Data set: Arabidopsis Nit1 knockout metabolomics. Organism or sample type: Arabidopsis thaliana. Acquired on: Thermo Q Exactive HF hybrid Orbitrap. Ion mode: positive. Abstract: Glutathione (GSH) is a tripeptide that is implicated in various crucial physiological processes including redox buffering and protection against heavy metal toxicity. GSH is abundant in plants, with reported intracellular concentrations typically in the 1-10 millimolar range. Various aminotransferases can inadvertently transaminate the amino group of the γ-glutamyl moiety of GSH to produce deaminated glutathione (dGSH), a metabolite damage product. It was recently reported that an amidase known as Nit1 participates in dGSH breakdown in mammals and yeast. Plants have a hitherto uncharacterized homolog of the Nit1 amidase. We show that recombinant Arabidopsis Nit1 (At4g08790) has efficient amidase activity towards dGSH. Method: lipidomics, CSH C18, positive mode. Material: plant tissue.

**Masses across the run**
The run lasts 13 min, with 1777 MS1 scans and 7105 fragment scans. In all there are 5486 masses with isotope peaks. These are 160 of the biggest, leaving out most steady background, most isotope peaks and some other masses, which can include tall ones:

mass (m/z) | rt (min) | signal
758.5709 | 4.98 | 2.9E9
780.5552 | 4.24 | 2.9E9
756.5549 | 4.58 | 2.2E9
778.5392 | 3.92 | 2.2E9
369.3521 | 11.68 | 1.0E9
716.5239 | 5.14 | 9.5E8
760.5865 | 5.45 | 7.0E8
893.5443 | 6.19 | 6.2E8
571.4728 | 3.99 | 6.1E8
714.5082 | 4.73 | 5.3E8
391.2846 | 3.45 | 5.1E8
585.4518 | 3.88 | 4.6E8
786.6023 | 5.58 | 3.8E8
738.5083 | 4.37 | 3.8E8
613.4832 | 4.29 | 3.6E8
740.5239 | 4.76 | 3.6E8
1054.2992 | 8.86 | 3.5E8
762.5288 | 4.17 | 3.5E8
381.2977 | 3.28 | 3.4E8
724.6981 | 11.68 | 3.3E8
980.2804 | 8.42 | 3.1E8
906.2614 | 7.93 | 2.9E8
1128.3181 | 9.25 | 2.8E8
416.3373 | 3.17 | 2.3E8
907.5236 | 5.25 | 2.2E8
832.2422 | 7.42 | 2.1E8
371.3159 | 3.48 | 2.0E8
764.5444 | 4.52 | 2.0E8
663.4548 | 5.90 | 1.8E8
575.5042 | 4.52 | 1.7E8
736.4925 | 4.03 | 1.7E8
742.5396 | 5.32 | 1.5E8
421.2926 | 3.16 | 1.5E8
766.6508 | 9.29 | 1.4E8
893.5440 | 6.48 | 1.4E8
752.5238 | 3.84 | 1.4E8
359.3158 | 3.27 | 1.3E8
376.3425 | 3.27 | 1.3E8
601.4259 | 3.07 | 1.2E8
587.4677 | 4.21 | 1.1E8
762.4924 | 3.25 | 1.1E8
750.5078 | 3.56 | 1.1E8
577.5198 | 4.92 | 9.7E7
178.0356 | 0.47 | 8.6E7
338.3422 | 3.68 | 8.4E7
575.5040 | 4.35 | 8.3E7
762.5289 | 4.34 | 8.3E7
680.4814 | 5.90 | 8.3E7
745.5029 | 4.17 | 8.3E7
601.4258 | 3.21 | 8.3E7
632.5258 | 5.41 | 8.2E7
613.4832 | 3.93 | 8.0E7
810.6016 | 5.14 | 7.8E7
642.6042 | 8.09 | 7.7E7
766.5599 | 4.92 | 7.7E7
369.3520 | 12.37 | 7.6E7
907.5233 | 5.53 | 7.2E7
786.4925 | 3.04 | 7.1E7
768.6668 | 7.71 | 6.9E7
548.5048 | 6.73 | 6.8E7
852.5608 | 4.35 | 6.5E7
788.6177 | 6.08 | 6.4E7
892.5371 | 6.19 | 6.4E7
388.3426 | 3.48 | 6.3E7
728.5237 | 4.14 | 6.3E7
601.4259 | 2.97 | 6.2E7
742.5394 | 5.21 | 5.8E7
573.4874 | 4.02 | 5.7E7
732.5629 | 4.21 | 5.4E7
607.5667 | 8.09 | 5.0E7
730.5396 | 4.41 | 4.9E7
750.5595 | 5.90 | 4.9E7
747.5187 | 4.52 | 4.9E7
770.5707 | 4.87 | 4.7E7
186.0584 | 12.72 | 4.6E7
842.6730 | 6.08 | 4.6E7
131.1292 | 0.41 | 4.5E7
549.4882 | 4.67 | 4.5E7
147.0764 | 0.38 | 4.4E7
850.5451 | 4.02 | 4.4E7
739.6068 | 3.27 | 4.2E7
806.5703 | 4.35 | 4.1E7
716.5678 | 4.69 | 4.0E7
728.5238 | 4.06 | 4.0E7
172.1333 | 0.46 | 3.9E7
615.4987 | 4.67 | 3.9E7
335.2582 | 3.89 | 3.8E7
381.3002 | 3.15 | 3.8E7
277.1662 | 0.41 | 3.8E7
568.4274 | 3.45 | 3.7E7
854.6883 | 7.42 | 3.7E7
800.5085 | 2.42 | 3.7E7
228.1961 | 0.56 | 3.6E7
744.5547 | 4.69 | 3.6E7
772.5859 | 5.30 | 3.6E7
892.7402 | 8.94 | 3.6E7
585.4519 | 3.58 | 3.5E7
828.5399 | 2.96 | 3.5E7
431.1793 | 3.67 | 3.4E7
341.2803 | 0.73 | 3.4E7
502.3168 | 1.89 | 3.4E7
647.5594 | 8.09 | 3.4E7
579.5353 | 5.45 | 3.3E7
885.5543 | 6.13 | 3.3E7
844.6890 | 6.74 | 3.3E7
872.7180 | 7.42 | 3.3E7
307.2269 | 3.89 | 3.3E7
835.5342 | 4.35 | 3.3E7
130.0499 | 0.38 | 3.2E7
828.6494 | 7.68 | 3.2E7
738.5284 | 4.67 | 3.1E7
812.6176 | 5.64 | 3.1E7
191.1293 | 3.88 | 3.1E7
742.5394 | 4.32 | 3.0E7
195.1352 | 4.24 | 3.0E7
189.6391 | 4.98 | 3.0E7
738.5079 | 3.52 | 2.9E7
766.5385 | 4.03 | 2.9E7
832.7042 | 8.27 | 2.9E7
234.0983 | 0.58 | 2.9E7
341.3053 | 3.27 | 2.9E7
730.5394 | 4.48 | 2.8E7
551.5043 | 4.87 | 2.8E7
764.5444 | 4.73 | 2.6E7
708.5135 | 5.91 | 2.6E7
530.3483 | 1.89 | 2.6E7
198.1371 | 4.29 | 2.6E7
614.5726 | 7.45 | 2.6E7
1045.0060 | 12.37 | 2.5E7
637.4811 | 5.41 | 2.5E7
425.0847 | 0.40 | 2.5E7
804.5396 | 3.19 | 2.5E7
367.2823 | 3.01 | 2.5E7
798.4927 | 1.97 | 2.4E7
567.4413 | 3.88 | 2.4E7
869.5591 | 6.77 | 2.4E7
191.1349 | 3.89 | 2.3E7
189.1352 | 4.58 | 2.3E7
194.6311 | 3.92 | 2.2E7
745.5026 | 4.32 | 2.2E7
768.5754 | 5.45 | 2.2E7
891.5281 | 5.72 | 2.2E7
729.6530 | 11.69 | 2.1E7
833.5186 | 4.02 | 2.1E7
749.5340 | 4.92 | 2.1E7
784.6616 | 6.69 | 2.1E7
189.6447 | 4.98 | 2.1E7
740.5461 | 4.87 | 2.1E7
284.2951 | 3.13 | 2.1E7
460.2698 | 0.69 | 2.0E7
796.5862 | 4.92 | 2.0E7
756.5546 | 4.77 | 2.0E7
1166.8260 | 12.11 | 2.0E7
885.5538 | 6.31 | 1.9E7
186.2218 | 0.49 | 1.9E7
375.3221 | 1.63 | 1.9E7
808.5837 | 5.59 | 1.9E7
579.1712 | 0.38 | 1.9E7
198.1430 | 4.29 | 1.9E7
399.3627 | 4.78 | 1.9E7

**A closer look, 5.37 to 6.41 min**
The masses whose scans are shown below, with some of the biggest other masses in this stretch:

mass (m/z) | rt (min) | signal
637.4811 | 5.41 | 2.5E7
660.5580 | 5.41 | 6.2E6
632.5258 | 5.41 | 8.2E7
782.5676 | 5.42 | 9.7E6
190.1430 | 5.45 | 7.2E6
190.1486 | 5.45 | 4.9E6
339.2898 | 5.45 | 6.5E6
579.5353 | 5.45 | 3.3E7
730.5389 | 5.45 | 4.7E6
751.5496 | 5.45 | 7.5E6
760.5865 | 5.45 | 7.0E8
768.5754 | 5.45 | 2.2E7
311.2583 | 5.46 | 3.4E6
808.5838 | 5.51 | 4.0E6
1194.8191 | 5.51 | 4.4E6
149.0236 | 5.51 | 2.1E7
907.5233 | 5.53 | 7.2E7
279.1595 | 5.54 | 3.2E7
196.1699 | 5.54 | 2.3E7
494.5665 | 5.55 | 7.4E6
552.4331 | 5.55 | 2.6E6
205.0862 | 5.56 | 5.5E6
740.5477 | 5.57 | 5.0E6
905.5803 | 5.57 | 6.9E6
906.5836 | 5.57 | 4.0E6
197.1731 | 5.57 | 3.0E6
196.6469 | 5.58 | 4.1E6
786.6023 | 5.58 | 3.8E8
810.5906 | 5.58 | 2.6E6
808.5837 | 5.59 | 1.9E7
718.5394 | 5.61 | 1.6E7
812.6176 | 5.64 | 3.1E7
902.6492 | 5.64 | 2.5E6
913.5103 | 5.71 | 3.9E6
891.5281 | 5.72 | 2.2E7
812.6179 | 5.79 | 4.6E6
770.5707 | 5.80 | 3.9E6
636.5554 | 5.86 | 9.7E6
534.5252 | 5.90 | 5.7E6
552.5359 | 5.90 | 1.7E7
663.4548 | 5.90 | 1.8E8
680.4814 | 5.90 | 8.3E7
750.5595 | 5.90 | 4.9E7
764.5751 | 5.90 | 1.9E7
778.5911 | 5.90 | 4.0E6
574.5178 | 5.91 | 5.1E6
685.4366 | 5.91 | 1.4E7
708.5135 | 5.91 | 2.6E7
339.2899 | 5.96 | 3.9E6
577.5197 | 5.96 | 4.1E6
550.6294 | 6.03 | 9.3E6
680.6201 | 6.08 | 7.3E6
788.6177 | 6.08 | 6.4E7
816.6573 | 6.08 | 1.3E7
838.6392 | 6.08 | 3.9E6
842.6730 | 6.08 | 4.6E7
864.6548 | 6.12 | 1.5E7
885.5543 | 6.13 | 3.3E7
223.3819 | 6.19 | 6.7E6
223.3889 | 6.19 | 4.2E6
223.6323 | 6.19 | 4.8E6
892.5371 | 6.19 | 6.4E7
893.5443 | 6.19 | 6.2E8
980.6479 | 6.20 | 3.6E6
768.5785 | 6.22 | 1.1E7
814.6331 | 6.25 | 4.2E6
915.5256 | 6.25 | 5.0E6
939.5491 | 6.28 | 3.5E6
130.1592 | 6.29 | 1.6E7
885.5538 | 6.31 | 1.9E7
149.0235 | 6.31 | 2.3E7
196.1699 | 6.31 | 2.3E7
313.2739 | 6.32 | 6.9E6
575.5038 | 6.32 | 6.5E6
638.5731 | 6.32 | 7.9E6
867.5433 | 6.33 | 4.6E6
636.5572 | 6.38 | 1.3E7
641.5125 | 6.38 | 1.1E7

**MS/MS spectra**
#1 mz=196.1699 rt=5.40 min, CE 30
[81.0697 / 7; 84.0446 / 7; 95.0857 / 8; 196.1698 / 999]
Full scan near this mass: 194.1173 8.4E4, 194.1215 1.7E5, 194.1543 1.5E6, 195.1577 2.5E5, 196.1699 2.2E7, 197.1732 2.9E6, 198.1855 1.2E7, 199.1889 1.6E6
Fragment formulas: 95.0857 C7H11+, 84.0446 C4H6NO+, 81.0697 C6H9+. Ion formula C12H22NO+; adduct and structure open.

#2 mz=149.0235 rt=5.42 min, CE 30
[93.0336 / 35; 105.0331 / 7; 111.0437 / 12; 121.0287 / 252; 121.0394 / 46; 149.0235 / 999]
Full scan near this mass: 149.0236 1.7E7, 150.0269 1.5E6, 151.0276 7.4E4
Fragments: 121.0287 C7H5O2+, 93.0336 C6H5O+. Ion formula C8H5O3+; adduct and structure open.

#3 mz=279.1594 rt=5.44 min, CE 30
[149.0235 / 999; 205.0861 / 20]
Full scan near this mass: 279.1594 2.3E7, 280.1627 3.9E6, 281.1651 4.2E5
[M+H]+ of C16H22O4; a weak lead is Dibutyl phthalate, CCCCOC(=O)c1ccccc1C(=O)OCCCC or something close to it.
Candidates for C16H22O4 [M+H]+, with the chance of each: Dibutyl phthalate, CCCCOC(=O)c1ccccc1C(=O)OCCCC (0.48); Diisobutyl phthalate, CC(C)COC(=O)c1ccccc1C(=O)OCC(C)C (0.07); Octyl hydrogen phthalate, CCCCCCCCOC(=O)c1ccccc1C(=O)O (0.06); something else (0.39)

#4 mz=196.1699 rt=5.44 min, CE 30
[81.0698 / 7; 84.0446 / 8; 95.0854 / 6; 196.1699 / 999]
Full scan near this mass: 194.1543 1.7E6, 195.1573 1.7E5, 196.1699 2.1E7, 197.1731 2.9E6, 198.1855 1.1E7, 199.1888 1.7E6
Peaks explained: 95.0854 C7H11+, 84.0446 C4H6NO+, 81.0698 C6H9+. Ion formula C12H22NO+; adduct and structure open.

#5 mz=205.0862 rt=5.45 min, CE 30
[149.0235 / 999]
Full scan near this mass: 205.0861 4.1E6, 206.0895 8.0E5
Ion formula C12H13O3+; adduct and structure open. May be an in-source fragment.

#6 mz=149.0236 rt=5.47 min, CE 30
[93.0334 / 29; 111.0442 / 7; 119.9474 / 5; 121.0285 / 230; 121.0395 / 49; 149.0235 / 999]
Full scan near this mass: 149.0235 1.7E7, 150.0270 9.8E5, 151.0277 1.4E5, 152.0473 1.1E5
Assigned product ions: 121.0285 C7H5O2+, 93.0334 C6H5O+. Ion formula C8H5O3+; adduct and structure open.

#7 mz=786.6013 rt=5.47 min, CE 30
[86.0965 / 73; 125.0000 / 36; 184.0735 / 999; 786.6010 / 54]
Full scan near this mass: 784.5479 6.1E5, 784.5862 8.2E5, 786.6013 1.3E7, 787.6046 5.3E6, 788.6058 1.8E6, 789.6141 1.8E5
Assigned ions: 184.0735 C5H15NO4P+, 86.0965 C5H12N+. Ion formula C44H85NO8P+; adduct and structure open.

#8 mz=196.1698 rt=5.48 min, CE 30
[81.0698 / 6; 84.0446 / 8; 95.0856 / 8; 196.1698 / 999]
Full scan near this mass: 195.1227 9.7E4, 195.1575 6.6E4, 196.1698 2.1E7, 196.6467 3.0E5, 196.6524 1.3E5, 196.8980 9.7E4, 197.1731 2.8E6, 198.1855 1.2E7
Assigned ions: 95.0856 C7H11+, 84.0446 C4H6NO+. Ion formula C12H22NO+; adduct and structure open.

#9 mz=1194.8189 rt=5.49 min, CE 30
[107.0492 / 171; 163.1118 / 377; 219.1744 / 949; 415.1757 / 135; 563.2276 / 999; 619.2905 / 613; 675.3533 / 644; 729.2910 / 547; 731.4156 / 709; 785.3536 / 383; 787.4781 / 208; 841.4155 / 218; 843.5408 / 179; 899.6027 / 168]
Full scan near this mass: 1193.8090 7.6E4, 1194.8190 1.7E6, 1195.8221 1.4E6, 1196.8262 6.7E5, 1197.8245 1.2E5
Assigned product ions: 731.4156 C44H59O9+, 675.3533 C40H51O9+, 219.1744 C15H23O+. Ion formula probably C73H112NO12+.

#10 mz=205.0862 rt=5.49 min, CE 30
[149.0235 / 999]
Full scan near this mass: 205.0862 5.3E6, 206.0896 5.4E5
Ion formula C12H13O3+; adduct and structure open. May be an in-source fragment.

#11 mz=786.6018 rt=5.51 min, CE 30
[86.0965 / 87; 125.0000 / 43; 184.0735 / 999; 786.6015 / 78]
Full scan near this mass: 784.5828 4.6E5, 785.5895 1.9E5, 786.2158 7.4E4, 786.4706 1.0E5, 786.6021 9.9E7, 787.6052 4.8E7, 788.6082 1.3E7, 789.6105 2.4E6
Peaks explained: 184.0735 C5H15NO4P+, 125.0000 C2H6O4P+, 86.0965 C5H12N+. Ion formula C44H85NO8P+; adduct and structure open.

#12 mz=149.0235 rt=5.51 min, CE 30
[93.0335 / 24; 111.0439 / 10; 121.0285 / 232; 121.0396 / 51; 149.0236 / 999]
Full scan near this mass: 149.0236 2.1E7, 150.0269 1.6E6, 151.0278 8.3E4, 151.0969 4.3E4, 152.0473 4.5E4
Fragment formulas: 121.0285 C7H5O2+, 93.0335 C6H5O+. Ion formula C8H5O3+; adduct and structure open.

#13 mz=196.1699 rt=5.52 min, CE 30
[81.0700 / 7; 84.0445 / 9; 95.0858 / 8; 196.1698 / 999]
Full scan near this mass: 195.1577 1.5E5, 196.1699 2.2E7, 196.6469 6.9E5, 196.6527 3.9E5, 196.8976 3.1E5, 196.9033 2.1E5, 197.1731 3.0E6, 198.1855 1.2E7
Peaks explained: 95.0858 C7H11+, 84.0445 C4H6NO+. Ion formula C12H22NO+; adduct and structure open.

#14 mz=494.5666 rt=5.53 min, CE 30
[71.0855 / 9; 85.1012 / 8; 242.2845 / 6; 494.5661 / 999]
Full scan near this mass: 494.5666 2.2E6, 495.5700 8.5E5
Peaks explained: 85.1012 C6H13+, 71.0855 C5H11+. Ion formula C34H72N+; adduct and structure open.

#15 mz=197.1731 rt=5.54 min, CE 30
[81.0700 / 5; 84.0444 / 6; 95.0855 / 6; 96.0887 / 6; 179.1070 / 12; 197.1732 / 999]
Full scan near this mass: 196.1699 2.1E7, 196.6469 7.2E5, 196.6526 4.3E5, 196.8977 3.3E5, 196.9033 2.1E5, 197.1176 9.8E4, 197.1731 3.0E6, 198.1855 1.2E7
Ion formula C12H22NO+; adduct and structure open. What was isolated is the M+1 isotope of that ion.

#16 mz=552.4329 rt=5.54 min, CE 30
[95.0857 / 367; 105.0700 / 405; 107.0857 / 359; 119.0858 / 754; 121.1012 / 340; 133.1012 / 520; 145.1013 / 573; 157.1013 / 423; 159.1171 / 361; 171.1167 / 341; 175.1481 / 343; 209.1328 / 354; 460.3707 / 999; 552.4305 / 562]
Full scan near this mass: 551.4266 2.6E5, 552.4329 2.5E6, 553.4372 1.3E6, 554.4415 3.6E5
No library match. No formula scored well. Fragments with one fitting formula: 157.1013 C12H13+, 145.1013 C11H13+, 133.1012 C10H13+, 119.0858 C9H11+, 105.0700 C8H9+.

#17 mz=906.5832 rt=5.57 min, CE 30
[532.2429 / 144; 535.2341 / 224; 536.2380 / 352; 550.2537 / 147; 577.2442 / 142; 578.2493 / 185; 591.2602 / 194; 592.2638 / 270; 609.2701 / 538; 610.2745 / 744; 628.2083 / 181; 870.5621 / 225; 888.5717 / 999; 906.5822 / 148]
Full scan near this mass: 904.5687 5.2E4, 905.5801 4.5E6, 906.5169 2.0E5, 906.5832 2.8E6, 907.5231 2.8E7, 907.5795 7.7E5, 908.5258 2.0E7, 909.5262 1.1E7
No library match. No formula scored well. Neutral losses: H2O to 888.5717, 2 H2O to 870.5621.

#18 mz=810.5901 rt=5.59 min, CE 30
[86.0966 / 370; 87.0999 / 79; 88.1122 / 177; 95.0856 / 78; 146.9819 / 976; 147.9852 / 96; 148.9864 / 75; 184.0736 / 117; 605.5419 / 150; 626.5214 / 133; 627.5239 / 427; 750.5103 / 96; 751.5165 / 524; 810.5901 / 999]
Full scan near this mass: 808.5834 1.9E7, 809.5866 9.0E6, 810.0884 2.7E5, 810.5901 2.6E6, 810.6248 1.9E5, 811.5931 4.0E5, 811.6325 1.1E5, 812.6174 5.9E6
Ion formula probably C44H84NNaO8P+. What was isolated is the M+2 isotope of that ion.

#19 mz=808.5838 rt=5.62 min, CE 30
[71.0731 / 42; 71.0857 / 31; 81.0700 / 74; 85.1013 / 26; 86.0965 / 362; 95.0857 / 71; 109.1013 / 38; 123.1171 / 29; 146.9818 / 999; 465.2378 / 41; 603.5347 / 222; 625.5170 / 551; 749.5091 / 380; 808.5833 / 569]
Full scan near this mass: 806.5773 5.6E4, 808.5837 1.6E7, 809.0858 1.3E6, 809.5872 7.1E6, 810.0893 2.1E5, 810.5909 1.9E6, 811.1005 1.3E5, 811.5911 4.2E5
Assigned product ions: 749.5091 C41H75NaO8P+, 465.2378 C23H39NaO6P+, 146.9818 C2H5NaO4P+, 95.0857 C7H11+, 86.0965 C5H12N+, 81.0700 C6H9+. Ion C44H84NNaO8P+, likely [M+Na]+ of C44H84NO8P; structure open. Likely class: Glycerophospholipids.

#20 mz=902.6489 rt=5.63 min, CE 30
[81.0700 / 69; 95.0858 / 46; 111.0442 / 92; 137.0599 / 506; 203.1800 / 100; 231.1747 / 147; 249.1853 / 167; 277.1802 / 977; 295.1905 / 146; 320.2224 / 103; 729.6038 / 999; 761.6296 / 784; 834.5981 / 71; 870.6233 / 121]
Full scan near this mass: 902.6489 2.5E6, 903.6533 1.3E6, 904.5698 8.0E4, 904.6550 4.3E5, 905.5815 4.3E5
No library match. No formula scored well. Neutral losses: CH4O to 870.6233, C2H8NO4P to 761.6296. Fragments with one fitting formula: 137.0599 C8H9O2+, 111.0442 C6H7O2+, 81.0700 C6H9+.

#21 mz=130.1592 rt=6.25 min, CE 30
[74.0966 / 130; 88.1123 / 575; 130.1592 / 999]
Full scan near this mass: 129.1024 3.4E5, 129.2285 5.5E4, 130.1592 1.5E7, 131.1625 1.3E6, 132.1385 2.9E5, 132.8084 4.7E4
Fragments: 88.1123 C5H14N+, 74.0966 C4H12N+. Ion formula C8H20N+; adduct and structure open. Likely class: Organonitrogen compounds.

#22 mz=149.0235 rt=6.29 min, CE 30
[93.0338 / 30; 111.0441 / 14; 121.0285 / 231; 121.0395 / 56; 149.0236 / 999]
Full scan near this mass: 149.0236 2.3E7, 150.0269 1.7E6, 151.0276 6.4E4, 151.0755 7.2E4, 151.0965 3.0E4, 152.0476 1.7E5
Fragments: 121.0285 C7H5O2+, 93.0338 C6H5O+. Ion formula C8H5O3+; adduct and structure open.

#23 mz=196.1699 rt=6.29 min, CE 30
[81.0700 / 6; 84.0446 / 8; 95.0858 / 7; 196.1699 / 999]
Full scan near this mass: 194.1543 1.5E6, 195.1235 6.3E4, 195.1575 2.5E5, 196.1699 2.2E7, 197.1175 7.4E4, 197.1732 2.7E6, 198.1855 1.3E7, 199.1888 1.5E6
Fragment formulas: 95.0858 C7H11+, 84.0446 C4H6NO+, 81.0700 C6H9+. Ion formula C12H22NO+; adduct and structure open.

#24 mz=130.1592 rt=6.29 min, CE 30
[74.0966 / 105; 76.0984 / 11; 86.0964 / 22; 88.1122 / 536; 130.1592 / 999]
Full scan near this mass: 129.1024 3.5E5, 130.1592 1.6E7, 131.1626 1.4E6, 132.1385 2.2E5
Assigned ions: 88.1122 C5H14N+, 86.0964 C5H12N+, 74.0966 C4H12N+. Ion formula C8H20N+; adduct and structure open.

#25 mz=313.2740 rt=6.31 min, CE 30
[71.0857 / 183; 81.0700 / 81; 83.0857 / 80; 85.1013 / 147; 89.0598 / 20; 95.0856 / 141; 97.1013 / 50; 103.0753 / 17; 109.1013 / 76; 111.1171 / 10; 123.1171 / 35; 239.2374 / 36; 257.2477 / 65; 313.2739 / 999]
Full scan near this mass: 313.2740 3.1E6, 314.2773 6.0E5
Fragment formulas: 109.1013 C8H13+, 95.0856 C7H11+, 85.1013 C6H13+, 83.0857 C6H11+, 81.0700 C6H9+, 71.0857 C5H11+. Ion formula C19H37O3+; adduct and structure open. Likely class: Glycerolipids. May be an in-source fragment.

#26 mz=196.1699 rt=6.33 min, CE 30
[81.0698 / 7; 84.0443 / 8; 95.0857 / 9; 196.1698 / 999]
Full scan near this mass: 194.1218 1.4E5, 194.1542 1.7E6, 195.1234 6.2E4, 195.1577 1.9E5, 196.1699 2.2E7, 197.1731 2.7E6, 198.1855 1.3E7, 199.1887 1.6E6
Ion formula C12H22NO+; adduct and structure open.

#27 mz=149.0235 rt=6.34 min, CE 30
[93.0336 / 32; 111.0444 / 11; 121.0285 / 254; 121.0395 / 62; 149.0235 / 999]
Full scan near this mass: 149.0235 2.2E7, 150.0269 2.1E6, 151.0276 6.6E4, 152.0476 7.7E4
Fragments: 121.0285 C7H5O2+, 93.0336 C6H5O+. Ion formula C8H5O3+; adduct and structure open.

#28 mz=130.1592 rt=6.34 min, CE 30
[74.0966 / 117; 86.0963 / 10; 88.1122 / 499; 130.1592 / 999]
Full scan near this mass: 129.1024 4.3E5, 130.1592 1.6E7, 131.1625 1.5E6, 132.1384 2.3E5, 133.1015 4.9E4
Assigned product ions: 88.1122 C5H14N+, 74.0966 C4H12N+. Ion formula C8H20N+; adduct and structure open.

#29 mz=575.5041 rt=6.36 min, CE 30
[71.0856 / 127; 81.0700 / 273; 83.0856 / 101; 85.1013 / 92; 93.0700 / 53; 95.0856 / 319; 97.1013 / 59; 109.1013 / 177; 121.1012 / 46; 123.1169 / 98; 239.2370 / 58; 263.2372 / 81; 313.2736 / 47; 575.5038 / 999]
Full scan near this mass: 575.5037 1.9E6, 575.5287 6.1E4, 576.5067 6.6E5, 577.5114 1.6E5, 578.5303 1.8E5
Peaks explained: 95.0856 C7H11+, 81.0700 C6H9+. Ion formula C37H67O4+; adduct and structure open. Likely class: Glycerolipids.

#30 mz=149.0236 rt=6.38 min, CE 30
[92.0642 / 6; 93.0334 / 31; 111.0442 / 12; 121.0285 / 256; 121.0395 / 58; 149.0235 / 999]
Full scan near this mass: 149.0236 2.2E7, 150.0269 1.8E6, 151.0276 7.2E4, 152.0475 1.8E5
Peaks explained: 121.0285 C7H5O2+, 93.0334 C6H5O+. Ion formula C8H5O3+; adduct and structure open.

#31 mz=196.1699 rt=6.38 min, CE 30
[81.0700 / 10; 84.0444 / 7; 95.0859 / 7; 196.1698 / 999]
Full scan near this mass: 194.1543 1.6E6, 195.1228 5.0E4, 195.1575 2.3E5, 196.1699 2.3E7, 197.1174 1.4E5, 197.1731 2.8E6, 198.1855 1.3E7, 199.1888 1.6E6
Peaks explained: 95.0859 C7H11+, 81.0700 C6H9+. Ion formula C12H22NO+; adduct and structure open.

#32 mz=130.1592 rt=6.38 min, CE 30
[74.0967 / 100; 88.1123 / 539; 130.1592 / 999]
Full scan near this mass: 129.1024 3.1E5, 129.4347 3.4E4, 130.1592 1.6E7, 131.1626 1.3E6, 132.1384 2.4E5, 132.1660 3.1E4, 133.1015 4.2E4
Assigned ions: 88.1123 C5H14N+, 74.0967 C4H12N+. Ion formula C8H20N+; adduct and structure open.

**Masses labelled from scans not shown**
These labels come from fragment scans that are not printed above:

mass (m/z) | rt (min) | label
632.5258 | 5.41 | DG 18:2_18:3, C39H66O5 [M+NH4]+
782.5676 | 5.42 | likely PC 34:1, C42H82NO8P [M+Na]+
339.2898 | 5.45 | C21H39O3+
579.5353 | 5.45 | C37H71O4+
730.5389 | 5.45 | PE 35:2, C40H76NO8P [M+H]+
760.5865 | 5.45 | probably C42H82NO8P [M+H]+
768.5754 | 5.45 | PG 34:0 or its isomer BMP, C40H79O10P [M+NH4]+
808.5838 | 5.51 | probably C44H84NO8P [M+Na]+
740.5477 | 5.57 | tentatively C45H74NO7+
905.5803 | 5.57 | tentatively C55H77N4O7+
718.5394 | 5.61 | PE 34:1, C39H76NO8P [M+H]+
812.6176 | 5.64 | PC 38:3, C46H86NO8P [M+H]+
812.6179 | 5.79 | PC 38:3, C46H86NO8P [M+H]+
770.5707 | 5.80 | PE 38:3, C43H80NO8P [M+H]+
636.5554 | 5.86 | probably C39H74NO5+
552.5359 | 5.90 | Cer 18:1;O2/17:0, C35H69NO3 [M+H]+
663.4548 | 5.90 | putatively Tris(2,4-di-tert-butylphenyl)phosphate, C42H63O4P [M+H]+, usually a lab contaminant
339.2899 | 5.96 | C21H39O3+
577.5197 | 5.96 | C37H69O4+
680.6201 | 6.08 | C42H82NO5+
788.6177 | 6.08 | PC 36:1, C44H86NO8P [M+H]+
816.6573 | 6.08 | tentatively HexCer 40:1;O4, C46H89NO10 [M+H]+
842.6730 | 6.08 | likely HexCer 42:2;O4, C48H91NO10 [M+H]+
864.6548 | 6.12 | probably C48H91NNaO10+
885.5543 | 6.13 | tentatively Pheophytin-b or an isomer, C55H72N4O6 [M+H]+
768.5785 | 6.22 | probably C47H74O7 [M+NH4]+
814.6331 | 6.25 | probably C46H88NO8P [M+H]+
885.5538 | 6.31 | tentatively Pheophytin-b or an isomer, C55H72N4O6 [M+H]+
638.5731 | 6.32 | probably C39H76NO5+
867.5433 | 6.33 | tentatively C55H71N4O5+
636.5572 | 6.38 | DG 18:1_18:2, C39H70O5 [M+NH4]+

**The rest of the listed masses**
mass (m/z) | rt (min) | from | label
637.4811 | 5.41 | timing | probably [M+Na]+ of the molecule that gives 632.5258 (DG 18:2_18:3)
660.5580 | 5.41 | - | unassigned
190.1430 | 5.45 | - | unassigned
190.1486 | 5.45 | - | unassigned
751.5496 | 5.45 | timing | probably [M+H]+ of the molecule that gives 768.5754 (PG 34:0 or its isomer BMP)
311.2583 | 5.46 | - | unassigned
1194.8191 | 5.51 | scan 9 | tentatively C73H112NO12+
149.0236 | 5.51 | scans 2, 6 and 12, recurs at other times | C8H5O3+ (perhaps background, or a peak's tail)
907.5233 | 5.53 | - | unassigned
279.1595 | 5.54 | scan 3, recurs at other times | tentatively Dibutyl phthalate or an isomer, C16H22O4 [M+H]+, usually a lab contaminant (perhaps background, or a peak's tail)
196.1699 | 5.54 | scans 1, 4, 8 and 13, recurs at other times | C12H22NO+ (perhaps background, or a peak's tail)
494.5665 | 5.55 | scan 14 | C34H72N+
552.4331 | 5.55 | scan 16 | unassigned
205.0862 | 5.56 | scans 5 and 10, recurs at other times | C12H13O3+ (perhaps background, or a peak's tail)
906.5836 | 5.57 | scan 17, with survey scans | probably an isotope peak of 905.5803
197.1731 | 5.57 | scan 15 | perhaps an isotope peak of C12H22NO+
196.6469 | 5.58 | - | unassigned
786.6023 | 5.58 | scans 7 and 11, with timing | probably [M+H]+ of the molecule that gives 808.5837 (C44H84NO8P)
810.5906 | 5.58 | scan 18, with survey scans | probably an isotope peak of 808.5837
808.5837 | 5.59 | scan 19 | probably C44H84NO8P [M+Na]+
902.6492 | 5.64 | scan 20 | unassigned
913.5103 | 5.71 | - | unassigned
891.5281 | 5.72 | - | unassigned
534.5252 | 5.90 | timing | probably [M+H-H2O]+ of the molecule that gives 552.5359 (Cer 18:1;O2/17:0)
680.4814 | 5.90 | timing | probably [M+NH4]+ of the molecule that gives 663.4548 (putatively Tris(2,4-di-tert-butylphenyl)phosphate), usually a lab contaminant
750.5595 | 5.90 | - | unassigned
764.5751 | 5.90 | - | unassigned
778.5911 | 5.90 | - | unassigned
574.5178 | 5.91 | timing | probably [M+Na]+ of the molecule that gives 552.5359 (Cer 18:1;O2/17:0)
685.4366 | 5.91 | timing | probably [M+Na]+ of the molecule that gives 663.4548 (putatively Tris(2,4-di-tert-butylphenyl)phosphate), usually a lab contaminant
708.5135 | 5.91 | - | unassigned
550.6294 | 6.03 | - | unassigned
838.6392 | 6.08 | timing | probably [M+Na]+ of the molecule that gives 816.6573 (tentatively HexCer 40:1;O4)
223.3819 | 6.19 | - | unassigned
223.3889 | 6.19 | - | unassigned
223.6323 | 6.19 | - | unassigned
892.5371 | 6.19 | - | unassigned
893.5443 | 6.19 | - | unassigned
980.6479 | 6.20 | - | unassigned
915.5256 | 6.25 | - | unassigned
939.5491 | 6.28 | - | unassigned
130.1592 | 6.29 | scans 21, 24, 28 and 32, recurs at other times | C8H20N+ (perhaps background, or a peak's tail)
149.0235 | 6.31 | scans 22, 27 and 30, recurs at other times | C8H5O3+ (perhaps background, or a peak's tail)
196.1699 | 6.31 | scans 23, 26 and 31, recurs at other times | C12H22NO+ (perhaps background, or a peak's tail)
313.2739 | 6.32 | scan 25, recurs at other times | C19H37O3+ (perhaps background, or a peak's tail)
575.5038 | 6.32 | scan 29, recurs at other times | C37H67O4+ (perhaps background, or a peak's tail)
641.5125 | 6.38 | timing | probably [M+Na]+ of the molecule that gives 636.5572 (DG 18:1_18:2)

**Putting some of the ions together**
- At 5.41 min, 2 masses probably come from one molecule, DG 18:2_18:3 (C39H66O5): 632.5258 [M+NH4]+ and 637.4811 [M+Na]+.
- At 5.45 min, 2 masses probably come from one molecule, PG 34:0 or its isomer BMP (C40H79O10P): 768.5754 [M+NH4]+ and 751.5496 [M+H]+.
- At 5.59 min, 2 masses probably come from one molecule, C44H84NO8P: 808.5837 [M+Na]+ and 786.6023 [M+H]+.
- At 5.90 min, 3 masses probably come from one molecule, putatively Tris(2,4-di-tert-butylphenyl)phosphate (C42H63O4P), usually a lab contaminant: 663.4548 [M+H]+, 685.4366 [M+Na]+ and 680.4814 [M+NH4]+.
- At 5.90 min, 3 masses probably come from one molecule, Cer 18:1;O2/17:0 (C35H69NO3): 552.5359 [M+H]+, 574.5178 [M+Na]+ and 534.5252 [M+H-H2O]+.
- At 6.08 min, 2 masses probably come from one molecule, tentatively HexCer 40:1;O4 (C46H89NO10): 816.6573 [M+H]+ and 838.6392 [M+Na]+.
- At 6.38 min, 2 masses probably come from one molecule, DG 18:1_18:2 (C39H70O5): 636.5572 [M+NH4]+ and 641.5125 [M+Na]+.